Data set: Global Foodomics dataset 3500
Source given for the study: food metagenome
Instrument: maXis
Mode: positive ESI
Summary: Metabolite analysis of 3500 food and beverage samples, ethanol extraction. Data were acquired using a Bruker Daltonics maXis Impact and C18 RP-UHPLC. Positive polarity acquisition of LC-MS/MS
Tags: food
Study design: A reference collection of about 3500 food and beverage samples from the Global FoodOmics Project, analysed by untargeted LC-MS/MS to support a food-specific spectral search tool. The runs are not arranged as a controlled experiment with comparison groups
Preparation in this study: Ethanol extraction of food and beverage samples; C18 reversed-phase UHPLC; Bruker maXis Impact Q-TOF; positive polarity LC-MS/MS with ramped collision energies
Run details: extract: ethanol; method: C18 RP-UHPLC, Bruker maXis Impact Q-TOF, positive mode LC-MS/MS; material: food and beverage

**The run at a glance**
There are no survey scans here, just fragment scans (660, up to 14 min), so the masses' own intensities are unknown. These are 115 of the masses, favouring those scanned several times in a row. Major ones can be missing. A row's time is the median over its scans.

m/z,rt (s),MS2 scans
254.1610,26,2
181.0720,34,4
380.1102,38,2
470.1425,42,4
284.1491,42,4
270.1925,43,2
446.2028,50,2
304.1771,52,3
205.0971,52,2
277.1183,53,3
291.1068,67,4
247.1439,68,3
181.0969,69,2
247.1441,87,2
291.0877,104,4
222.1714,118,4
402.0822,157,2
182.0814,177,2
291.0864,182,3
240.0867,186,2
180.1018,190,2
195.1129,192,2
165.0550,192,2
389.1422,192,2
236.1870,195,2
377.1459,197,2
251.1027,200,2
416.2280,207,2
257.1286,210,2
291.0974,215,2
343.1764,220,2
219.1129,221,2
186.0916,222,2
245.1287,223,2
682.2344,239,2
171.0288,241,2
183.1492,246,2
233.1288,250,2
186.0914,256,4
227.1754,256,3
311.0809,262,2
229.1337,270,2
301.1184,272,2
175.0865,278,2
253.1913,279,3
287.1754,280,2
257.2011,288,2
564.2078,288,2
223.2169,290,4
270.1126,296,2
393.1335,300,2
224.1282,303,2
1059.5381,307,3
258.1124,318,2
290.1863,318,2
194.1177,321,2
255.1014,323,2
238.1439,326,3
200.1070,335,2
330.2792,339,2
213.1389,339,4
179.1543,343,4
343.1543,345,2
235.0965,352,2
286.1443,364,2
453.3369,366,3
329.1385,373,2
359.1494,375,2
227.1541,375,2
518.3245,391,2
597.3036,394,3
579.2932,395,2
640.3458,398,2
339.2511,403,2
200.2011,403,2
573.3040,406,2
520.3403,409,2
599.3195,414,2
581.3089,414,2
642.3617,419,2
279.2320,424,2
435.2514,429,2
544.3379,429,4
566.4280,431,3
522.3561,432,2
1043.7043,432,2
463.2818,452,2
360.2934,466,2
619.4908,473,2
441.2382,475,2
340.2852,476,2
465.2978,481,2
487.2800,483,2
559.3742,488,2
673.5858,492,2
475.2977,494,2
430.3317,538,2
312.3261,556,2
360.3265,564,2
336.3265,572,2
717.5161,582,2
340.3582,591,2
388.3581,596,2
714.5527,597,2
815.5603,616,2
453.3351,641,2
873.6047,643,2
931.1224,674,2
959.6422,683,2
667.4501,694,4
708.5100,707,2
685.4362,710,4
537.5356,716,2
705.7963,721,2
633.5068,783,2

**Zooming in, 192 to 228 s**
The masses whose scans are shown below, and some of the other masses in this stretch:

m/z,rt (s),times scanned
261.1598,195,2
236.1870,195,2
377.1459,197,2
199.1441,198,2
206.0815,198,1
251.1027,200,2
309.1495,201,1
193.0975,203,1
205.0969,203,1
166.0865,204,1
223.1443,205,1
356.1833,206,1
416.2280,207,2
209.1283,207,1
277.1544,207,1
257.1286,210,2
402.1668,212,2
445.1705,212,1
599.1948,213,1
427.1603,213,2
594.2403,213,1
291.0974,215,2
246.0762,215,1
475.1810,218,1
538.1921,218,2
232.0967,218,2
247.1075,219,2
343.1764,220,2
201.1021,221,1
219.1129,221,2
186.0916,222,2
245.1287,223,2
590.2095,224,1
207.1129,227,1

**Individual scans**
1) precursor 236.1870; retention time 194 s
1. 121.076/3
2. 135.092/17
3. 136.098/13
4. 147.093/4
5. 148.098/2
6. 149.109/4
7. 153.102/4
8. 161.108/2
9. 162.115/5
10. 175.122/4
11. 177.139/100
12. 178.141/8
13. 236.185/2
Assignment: Ion formula probably C12H22N5+. The call may need more than this one scan.
Peak formulas, by exact mass:
  135.092 C8H11N2+
  177.139 C11H17N2+
  236.185 precursor

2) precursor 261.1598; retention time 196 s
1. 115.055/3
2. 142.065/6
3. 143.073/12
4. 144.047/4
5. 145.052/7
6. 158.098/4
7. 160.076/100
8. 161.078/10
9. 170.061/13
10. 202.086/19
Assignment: Tentatively COC(=O)C(Cc1c[nH]c2ccccc12)[N+](C)(C)C (C15H21N2O2, [M]+).
Possible structures for C15H21N2O2 [M]+ (probability):
  COC(=O)C(Cc1c[nH]c2ccccc12)[N+](C)(C)C 55%
  not listed 45%
Peak formulas, by exact mass:
  142.065 C10H8N+
  143.073 C10H9N+•
  160.076 C10H10NO+
  202.086 C12H12NO2+

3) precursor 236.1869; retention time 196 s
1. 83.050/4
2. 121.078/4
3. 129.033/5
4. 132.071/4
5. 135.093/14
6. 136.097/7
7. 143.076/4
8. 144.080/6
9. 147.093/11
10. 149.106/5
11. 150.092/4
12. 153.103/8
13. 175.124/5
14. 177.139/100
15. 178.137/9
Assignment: Ion formula probably C12H22N5+. The call may need more than this one scan.
Peak formulas, by exact mass:
  175.124 C11H15N2+
  177.139 C11H17N2+

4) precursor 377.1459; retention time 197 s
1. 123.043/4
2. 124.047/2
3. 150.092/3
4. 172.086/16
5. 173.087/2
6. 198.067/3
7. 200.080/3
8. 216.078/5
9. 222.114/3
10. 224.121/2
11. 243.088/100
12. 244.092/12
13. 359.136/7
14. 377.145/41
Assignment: C17H20N4O6, seen as [M+H]+. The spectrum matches Riboflavin, Cc1cc2nc3c(=O)[nH]c(=O)nc-3n(CC(O)C(O)C(O)CO)c2cc1C (MSI level 2).
Peak formulas, by exact mass:
  198.067 C11H8N3O+
  243.088 C12H11N4O2+ (*n1c2nc(=O)[nH]c(=O)c-2nc2cc(C)c(C)cc21)
  359.136 C17H19N4O5+
  377.145 precursor

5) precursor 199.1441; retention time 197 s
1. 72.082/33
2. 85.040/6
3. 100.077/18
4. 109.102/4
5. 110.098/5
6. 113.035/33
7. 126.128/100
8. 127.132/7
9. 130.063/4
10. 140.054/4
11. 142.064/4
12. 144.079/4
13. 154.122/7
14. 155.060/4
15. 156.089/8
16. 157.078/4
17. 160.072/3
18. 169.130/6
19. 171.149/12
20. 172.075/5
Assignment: Ion formula probably C10H19N2O2+. The call may need more than this one scan.
Possible structures for C10H18N2O2 [M+H]+ (probability):
  3,6-Diisopropylpiperazine-2,5-dione, CC(C)C1NC(=O)C(C(C)C)NC1=O 37%
  not listed 63%
Peak formulas, by exact mass:
  85.040 C3H5N2O+
  109.102 C8H13+
  113.035 C4H5N2O2+
  126.128 C8H16N+
  154.122 C9H16NO+
  171.149 C9H19N2O+

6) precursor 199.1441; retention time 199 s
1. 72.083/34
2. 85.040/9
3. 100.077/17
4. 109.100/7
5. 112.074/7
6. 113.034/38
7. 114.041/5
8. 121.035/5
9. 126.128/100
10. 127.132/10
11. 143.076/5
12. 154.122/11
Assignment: Ion formula probably C10H19N2O2+. The call may need more than this one scan.
Possible structures for C10H18N2O2 [M+H]+ (probability):
  3,6-Diisopropylpiperazine-2,5-dione, CC(C)C1NC(=O)C(C(C)C)NC1=O 13%
  not listed 87%
Peak formulas, by exact mass:
  85.040 C3H5N2O+
  100.077 C5H10NO+
  113.034 C4H5N2O2+
  126.128 C8H16N+
  154.122 C9H16NO+

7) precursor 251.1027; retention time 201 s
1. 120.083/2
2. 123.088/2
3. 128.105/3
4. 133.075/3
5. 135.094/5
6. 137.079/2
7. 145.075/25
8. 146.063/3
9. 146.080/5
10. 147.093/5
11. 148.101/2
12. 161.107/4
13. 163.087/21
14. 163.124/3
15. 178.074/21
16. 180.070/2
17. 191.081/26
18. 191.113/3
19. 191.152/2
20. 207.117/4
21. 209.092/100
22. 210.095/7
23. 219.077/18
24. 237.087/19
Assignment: C12H15N2O4+; most likely C12H14N2O4 as [M+H]+. No structure assigned.
Possible structures for C12H14N2O4 [M+H]+ (probability):
  COC(=O)c1cc(N2CCCC2C(=O)O)ccn1 17%
  COC(=O)c1ccc(N2CCCC2C(=O)O)cn1 (in silico) 13%
  not listed 70%
Peak formulas, by exact mass:
  147.093 C9H11N2+
  161.107 C10H13N2+
  163.087 C9H11N2O+
  178.074 C9H10N2O2+•
  191.081 C10H11N2O2+
  209.092 C10H13N2O3+
  219.077 C11H11N2O3+
  237.087 C11H13N2O4+

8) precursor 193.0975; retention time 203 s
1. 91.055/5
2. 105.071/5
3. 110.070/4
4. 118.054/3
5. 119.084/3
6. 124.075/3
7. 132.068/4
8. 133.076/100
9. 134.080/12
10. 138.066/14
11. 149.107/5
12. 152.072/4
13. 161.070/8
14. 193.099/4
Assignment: Mass differences fit C2H4O2 to 133.076. Low-mass fragments fit 133.076 C8H9N2+. Tentative formulas, best first: C10H13N2O2+, score 0.42.

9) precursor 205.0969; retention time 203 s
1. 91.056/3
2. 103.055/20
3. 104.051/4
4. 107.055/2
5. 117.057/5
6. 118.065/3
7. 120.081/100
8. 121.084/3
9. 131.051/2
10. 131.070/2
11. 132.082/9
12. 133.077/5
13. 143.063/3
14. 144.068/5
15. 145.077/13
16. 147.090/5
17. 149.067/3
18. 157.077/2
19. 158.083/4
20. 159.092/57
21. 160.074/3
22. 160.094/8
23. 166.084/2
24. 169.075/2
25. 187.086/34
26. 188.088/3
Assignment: C11H13N2O2+; most likely C11H12N2O2 as [M+H]+. No structure assigned.
Peak formulas, by exact mass:
  103.055 C8H7+
  120.081 C8H10N+
  132.082 C9H10N+
  145.077 C9H9N2+
  159.092 C10H11N2+

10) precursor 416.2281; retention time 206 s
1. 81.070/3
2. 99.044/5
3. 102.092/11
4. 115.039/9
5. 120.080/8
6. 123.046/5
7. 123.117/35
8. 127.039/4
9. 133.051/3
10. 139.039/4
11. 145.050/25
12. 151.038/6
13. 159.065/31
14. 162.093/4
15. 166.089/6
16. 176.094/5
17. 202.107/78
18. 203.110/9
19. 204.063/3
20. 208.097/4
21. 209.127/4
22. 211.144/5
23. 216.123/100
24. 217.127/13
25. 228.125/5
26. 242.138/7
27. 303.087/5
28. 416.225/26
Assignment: C20H34NO8+; most likely C20H33NO8 as [M+H]+. No structure assigned.
Possible structures for C20H33NO8 [M+H]+ (probability):
  COC(=O)CCC(=O)OCCN1C(C)(C)CC(OC(=O)CCC(=O)O)CC1(C)C (in silico) 17%
  not listed 83%
Peak formulas, by exact mass:
  99.044 C5H7O2+
  102.092 C5H12NO+
  115.039 C5H7O3+
  123.117 C9H15+
  127.039 C6H7O3+
  139.039 C7H7O3+
  145.050 C6H9O4+
  151.038 C8H7O3+
  159.065 C7H11O4+
  202.107 C9H16NO4+
  208.097 C11H14NO3+
  216.123 C10H18NO4+
  416.225 precursor

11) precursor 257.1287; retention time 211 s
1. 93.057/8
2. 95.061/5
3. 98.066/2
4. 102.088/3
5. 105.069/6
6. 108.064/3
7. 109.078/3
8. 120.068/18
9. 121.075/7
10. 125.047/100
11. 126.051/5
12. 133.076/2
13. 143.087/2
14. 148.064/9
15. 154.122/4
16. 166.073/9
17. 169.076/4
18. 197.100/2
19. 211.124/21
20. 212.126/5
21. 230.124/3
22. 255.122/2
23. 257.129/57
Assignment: Composition C15H17N2O2+; not identified further. Likely class: Carboxylic acids and derivatives.
Peak formulas, by exact mass:
  95.061 C5H7N2+
  105.069 C8H9+
  120.068 C7H8N2+•
  125.047 C6H7NO2+•
  211.124 C14H15N2+

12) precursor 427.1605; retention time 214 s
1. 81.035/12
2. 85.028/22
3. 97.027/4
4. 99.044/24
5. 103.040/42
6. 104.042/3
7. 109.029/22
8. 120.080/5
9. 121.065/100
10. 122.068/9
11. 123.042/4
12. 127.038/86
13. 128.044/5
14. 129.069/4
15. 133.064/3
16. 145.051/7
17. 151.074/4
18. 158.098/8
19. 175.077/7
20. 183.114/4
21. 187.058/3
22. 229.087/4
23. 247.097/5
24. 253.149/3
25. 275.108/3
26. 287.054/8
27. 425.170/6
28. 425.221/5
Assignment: C20H27O10+; most likely C20H26O10 as [M+H]+. No structure assigned. This scan alone may not settle the call.
Possible structures for C20H26O10 [M+H]+ (probability):
  COc1cc(C=CC(=O)OC2CC(O)(C(=O)OCCCO)CC(O)C2O)ccc1O (in silico) 12%
  not listed 88%
Peak formulas, by exact mass:
  85.028 C4H5O2+
  99.044 C5H7O2+
  103.040 C4H7O3+
  109.029 C6H5O2+
  121.065 C8H9O+
  127.038 C6H7O3+
  247.097 C14H15O4+

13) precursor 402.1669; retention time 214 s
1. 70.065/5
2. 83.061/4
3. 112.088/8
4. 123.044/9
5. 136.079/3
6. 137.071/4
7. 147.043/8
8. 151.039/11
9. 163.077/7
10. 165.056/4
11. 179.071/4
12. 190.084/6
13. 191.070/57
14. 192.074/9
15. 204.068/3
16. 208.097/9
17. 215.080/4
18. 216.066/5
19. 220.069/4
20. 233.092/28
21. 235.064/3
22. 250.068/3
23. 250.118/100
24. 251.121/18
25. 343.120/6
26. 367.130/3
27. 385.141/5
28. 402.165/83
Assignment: C20H24N3O6+; most likely C20H23N3O6 as [M+H]+. No structure assigned.
Peak formulas, by exact mass:
  70.065 C4H8N+
  123.044 C7H7O2+
  137.071 C7H9N2O+
  151.039 C8H7O3+
  191.070 C11H11O3+
  208.097 C11H14NO3+
  216.066 C12H10NO3+
  233.092 C12H13N2O3+
  250.118 C12H16N3O3+
  385.141 C20H21N2O6+
  402.165 precursor

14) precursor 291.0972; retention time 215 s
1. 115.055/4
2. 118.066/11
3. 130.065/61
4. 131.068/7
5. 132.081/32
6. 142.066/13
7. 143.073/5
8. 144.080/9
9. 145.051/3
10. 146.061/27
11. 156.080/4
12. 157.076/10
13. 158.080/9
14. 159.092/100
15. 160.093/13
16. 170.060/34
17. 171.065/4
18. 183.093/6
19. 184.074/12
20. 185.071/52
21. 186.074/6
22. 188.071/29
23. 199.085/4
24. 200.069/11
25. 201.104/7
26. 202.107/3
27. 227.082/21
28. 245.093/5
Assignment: Tentatively Malonyltryptophan, O=C(O)CC(=O)NC(Cc1c[nH]c2ccccc12)C(=O)O (C14H14N2O5, [M+H]+). Likely class: Carboxylic acids and derivatives.
Possible structures for C14H14N2O5 [M+H]+ (probability):
  Malonyltryptophan, O=C(O)CC(=O)NC(Cc1c[nH]c2ccccc12)C(=O)O 66%
  not listed 34%
Peak formulas, by exact mass:
  115.055 C9H7+
  118.066 C8H8N+
  130.065 C9H8N+
  132.081 C9H10N+
  142.066 C10H8N+
  146.061 C9H8NO+
  157.076 C10H9N2+
  159.092 C10H11N2+
  170.060 C11H8NO+
  183.093 C12H11N2+
  185.071 C11H9N2O+
  188.071 C11H10NO2+
  200.069 C9H12O5+•
  227.082 C13H11N2O2+
  245.093 C13H13N2O3+

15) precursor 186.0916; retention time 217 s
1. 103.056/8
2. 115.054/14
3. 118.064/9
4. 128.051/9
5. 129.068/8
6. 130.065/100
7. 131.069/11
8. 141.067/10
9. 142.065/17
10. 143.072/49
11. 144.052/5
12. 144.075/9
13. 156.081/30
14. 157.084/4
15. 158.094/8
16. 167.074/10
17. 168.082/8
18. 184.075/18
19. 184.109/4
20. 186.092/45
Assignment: C12H12NO+; most likely C12H11NO as [M+H]+. No structure assigned.
Peak formulas, by exact mass:
  115.054 C9H7+
  130.065 C9H8N+
  142.065 C10H8N+
  143.072 C10H9N+•
  156.081 C11H10N+
  186.092 precursor

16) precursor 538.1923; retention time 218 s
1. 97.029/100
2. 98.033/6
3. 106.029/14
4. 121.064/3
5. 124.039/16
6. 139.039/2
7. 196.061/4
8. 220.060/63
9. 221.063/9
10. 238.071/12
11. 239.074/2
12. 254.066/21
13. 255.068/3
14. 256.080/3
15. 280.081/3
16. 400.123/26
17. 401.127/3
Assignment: [M+H]+ of C25H31NO12; a weak lead is O=C(OCC1(O)COC(OC2C(Oc3ccc(CCO)cc3)OC(CO)C(O)C2O)C1O)c1cccnc1 or something close to it. Likely class: Organooxygen compounds.
Peak formulas, by exact mass:
  97.029 C5H5O2+
  106.029 C6H4NO+
  124.039 C6H6NO2+
  220.060 C11H10NO4+
  238.071 C11H12NO5+
  254.066 C11H12NO6+
  400.123 C17H22NO10+

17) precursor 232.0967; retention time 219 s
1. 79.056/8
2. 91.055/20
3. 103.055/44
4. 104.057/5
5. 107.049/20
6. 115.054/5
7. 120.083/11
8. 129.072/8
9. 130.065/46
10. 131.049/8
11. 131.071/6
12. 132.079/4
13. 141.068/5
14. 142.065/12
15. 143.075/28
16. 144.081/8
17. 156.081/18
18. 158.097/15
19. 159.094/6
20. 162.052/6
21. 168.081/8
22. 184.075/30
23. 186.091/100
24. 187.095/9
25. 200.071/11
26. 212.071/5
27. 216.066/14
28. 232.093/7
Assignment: C13H14NO3+; most likely C13H13NO3 as [M+H]+. No structure assigned. Likely class: Carboxylic acids and derivatives.
Possible structures for C13H13NO3 [M+H]+ (probability):
  2-(furan-2-ylamino)-3-phenylpropanoic acid, O=C(O)C(Cc1ccccc1)Nc1ccco1 14%
  O=C(O)C(Cc1ccccc1)N1CC=CC1=O (in silico) 14%
  2-(but-3-ynoylamino)-3-phenylpropanoic acid, C#CCC(=O)NC(Cc1ccccc1)C(=O)O 3%
  not listed 69%
Peak formulas, by exact mass:
  91.055 C7H7+
  103.055 C8H7+
  107.049 C7H7O+
  115.054 C9H7+
  130.065 C9H8N+
  131.049 C9H7O+
  142.065 C10H8N+
  144.081 C10H10N+
  156.081 C11H10N+
  158.097 C11H12N+
  168.081 C12H10N+
  186.091 C12H12NO+
  200.071 C12H10NO2+
  216.066 C12H10NO3+

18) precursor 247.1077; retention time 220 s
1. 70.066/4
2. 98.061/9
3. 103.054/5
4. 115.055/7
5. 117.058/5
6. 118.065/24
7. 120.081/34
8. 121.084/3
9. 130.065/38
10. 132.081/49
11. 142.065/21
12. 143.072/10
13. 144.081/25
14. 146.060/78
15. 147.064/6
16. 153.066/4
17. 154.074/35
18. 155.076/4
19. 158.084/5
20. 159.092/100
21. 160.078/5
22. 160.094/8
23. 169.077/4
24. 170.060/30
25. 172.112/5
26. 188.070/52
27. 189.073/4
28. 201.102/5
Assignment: Tentatively Indolelactic acid, O=C(O)C(O)Cc1c[nH]c2ccccc12 (C11H11NO3, [M+CH3CN+H]+). This ion alone may not settle the call.
Peak formulas, by exact mass:
  98.061 C5H8NO+
  103.054 C8H7+
  115.055 C9H7+
  118.065 C8H8N+
  120.081 C8H10N+
  130.065 C9H8N+
  132.081 C9H10N+
  142.065 C10H8N+
  143.072 C10H9N+•
  144.081 C10H10N+
  146.060 C9H8NO+
  153.066 C7H9N2O2+
  154.074 C7H10N2O2+•
  159.092 C10H11N2+
  170.060 C11H8NO+
  172.112 C12H14N+
  188.070 C11H10NO2+
  201.102 C12H13N2O+

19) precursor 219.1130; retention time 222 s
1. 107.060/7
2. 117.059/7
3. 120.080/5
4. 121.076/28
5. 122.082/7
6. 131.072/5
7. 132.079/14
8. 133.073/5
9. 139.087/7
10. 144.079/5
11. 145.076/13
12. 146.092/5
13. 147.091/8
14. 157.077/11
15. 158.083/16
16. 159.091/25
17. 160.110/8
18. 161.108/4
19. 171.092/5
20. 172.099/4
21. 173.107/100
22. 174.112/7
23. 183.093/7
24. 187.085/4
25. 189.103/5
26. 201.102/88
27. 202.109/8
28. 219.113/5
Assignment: C12H15N2O2+; most likely C12H14N2O2 as [M+H]+. No structure assigned.
Possible structures for C12H14N2O2 [M+H]+ (probability):
  [5-[(3,6-dimethylpyrazin-2-yl)methyl]furan-2-yl]methanol, Cc1cnc(C)c(Cc2ccc(CO)o2)n1 6%
  [5-[(3,5-dimethylpyrazin-2-yl)methyl]furan-2-yl]methanol, Cc1cnc(Cc2ccc(CO)o2)c(C)n1 5%
  not listed 89%
Peak formulas, by exact mass:
  107.060 C6H7N2+
  120.080 C8H10N+
  121.076 C7H9N2+
  139.087 C7H11N2O+
  145.076 C9H9N2+
  147.091 C9H11N2+
  157.077 C10H9N2+
  158.083 C10H10N2+•
  161.108 C10H13N2+
  171.092 C11H11N2+
  173.107 C11H13N2+
  183.093 C12H11N2+
  189.103 C11H13N2O+
  201.102 C12H13N2O+
  219.113 precursor

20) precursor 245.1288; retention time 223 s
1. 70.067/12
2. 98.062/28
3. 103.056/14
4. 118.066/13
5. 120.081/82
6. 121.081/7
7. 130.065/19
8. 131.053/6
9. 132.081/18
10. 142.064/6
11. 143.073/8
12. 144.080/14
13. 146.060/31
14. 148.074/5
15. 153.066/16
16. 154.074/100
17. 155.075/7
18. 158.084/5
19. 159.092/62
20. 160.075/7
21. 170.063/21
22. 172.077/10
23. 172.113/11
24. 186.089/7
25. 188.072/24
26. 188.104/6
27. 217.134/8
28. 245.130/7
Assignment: Composition C14H17N2O2+; not identified further. Likely class: Carboxylic acids and derivatives.
Peak formulas, by exact mass:
  118.066 C8H8N+
  120.081 C8H10N+
  130.065 C9H8N+
  132.081 C9H10N+
  144.080 C10H10N+
  146.060 C9H8NO+
  153.066 C7H9N2O2+
  154.074 C7H10N2O2+•
  159.092 C10H11N2+
  160.075 C10H10NO+
  172.077 C11H10NO+
  172.113 C12H14N+
  217.134 C13H17N2O+
  245.130 precursor

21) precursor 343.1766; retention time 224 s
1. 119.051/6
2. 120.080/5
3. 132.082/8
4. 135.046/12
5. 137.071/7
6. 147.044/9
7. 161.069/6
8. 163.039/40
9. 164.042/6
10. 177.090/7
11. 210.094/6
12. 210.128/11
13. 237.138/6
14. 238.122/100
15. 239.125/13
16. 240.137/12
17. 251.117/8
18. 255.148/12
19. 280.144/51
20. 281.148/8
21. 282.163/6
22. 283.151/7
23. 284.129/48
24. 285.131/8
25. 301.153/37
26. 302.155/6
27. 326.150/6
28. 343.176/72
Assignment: Ion formula probably C18H23N4O3+.
Peak formulas, by exact mass:
  120.080 C8H10N+
  132.082 C9H10N+
  137.071 C7H9N2O+
  147.044 C9H7O2+
  163.039 C9H7O3+
  177.090 C11H13O2+
  210.128 C15H16N+
  238.122 C16H16NO+
  240.137 C14H16N4+•
  280.144 C17H18N3O+
  284.129 C17H18NO3+
  326.150 C18H20N3O3+
  343.176 precursor

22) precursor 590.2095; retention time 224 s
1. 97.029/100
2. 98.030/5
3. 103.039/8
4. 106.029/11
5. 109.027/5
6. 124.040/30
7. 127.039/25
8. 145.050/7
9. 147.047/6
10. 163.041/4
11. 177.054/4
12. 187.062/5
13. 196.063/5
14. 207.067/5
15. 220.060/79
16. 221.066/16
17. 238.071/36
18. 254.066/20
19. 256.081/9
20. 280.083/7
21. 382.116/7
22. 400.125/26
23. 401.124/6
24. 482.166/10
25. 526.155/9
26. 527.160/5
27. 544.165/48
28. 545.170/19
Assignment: Low-mass fragments fit 145.050 C6H9O4+, 127.039 C6H7O3+, 124.040 C6H6NO2+, 103.039 C4H7O3+.

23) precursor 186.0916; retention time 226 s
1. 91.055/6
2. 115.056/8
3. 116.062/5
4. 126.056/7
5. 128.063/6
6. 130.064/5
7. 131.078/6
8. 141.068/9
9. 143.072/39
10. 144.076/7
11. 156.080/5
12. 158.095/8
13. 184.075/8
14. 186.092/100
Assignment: Composition C12H12NO+; not identified further. This scan alone may not settle the call.

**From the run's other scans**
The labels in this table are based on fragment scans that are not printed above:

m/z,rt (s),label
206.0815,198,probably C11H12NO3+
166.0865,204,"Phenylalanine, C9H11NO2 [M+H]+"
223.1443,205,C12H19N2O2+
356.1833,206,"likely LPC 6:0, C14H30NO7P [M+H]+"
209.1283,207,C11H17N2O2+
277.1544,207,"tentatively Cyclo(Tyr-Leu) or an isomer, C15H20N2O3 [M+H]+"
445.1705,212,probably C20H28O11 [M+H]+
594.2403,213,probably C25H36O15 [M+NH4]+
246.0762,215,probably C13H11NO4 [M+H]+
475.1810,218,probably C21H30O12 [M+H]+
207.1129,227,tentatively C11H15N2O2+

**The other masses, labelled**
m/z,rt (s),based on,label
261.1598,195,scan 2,"tentatively COC(=O)C(Cc1c[nH]c2ccccc12)[N+](C)(C)C, C15H21N2O2 [M]+"
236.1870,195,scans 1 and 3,tentatively C12H22N5+
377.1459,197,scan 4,"putatively Riboflavin, C17H20N4O6 [M+H]+"
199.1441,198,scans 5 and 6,tentatively C10H19N2O2+
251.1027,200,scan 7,probably C12H14N2O4 [M+H]+
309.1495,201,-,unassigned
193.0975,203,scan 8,unassigned
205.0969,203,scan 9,probably C11H12N2O2 [M+H]+
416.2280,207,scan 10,probably C20H33NO8 [M+H]+
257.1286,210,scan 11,C15H17N2O2+
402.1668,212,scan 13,probably C20H23N3O6 [M+H]+
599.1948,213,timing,probably [M+Na]+ of the molecule that gives 594.2403 (C25H36O15)
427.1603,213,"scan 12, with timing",probably [M+H-H2O]+ of the molecule that gives 445.1705 (C20H28O11)
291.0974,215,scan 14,"tentatively Malonyltryptophan, C14H14N2O5 [M+H]+"
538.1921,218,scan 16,"tentatively O=C(OCC1(O)COC(OC2C(Oc3ccc(CCO)cc3)OC(CO)C(O)C2O)C1O)c1cccnc1 or an isomer, C25H31NO12 [M+H]+"
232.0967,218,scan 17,probably C13H13NO3 [M+H]+
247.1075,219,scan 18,"tentatively Indolelactic acid, C11H11NO3 [M+CH3CN+H]+"
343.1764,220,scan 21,tentatively C18H23N4O3+
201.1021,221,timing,probably [M+H-H2O]+ of the molecule that gives 219.1129 (C12H14N2O2)
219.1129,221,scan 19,probably C12H14N2O2 [M+H]+
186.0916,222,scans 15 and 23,probably C12H11NO [M+H]+
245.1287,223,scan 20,C14H17N2O2+
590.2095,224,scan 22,unassigned

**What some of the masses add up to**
- At 212 s, 2 masses probably come from one molecule, C20H28O11: 445.1705 [M+H]+ and 427.1603 [M+H-H2O]+.
- At 213 s, 2 masses probably come from one molecule, C25H36O15: 594.2403 [M+NH4]+ and 599.1948 [M+Na]+.
- At 221 s, 2 masses probably come from one molecule, C12H14N2O2: 219.1129 [M+H]+ and 201.1021 [M+H-H2O]+.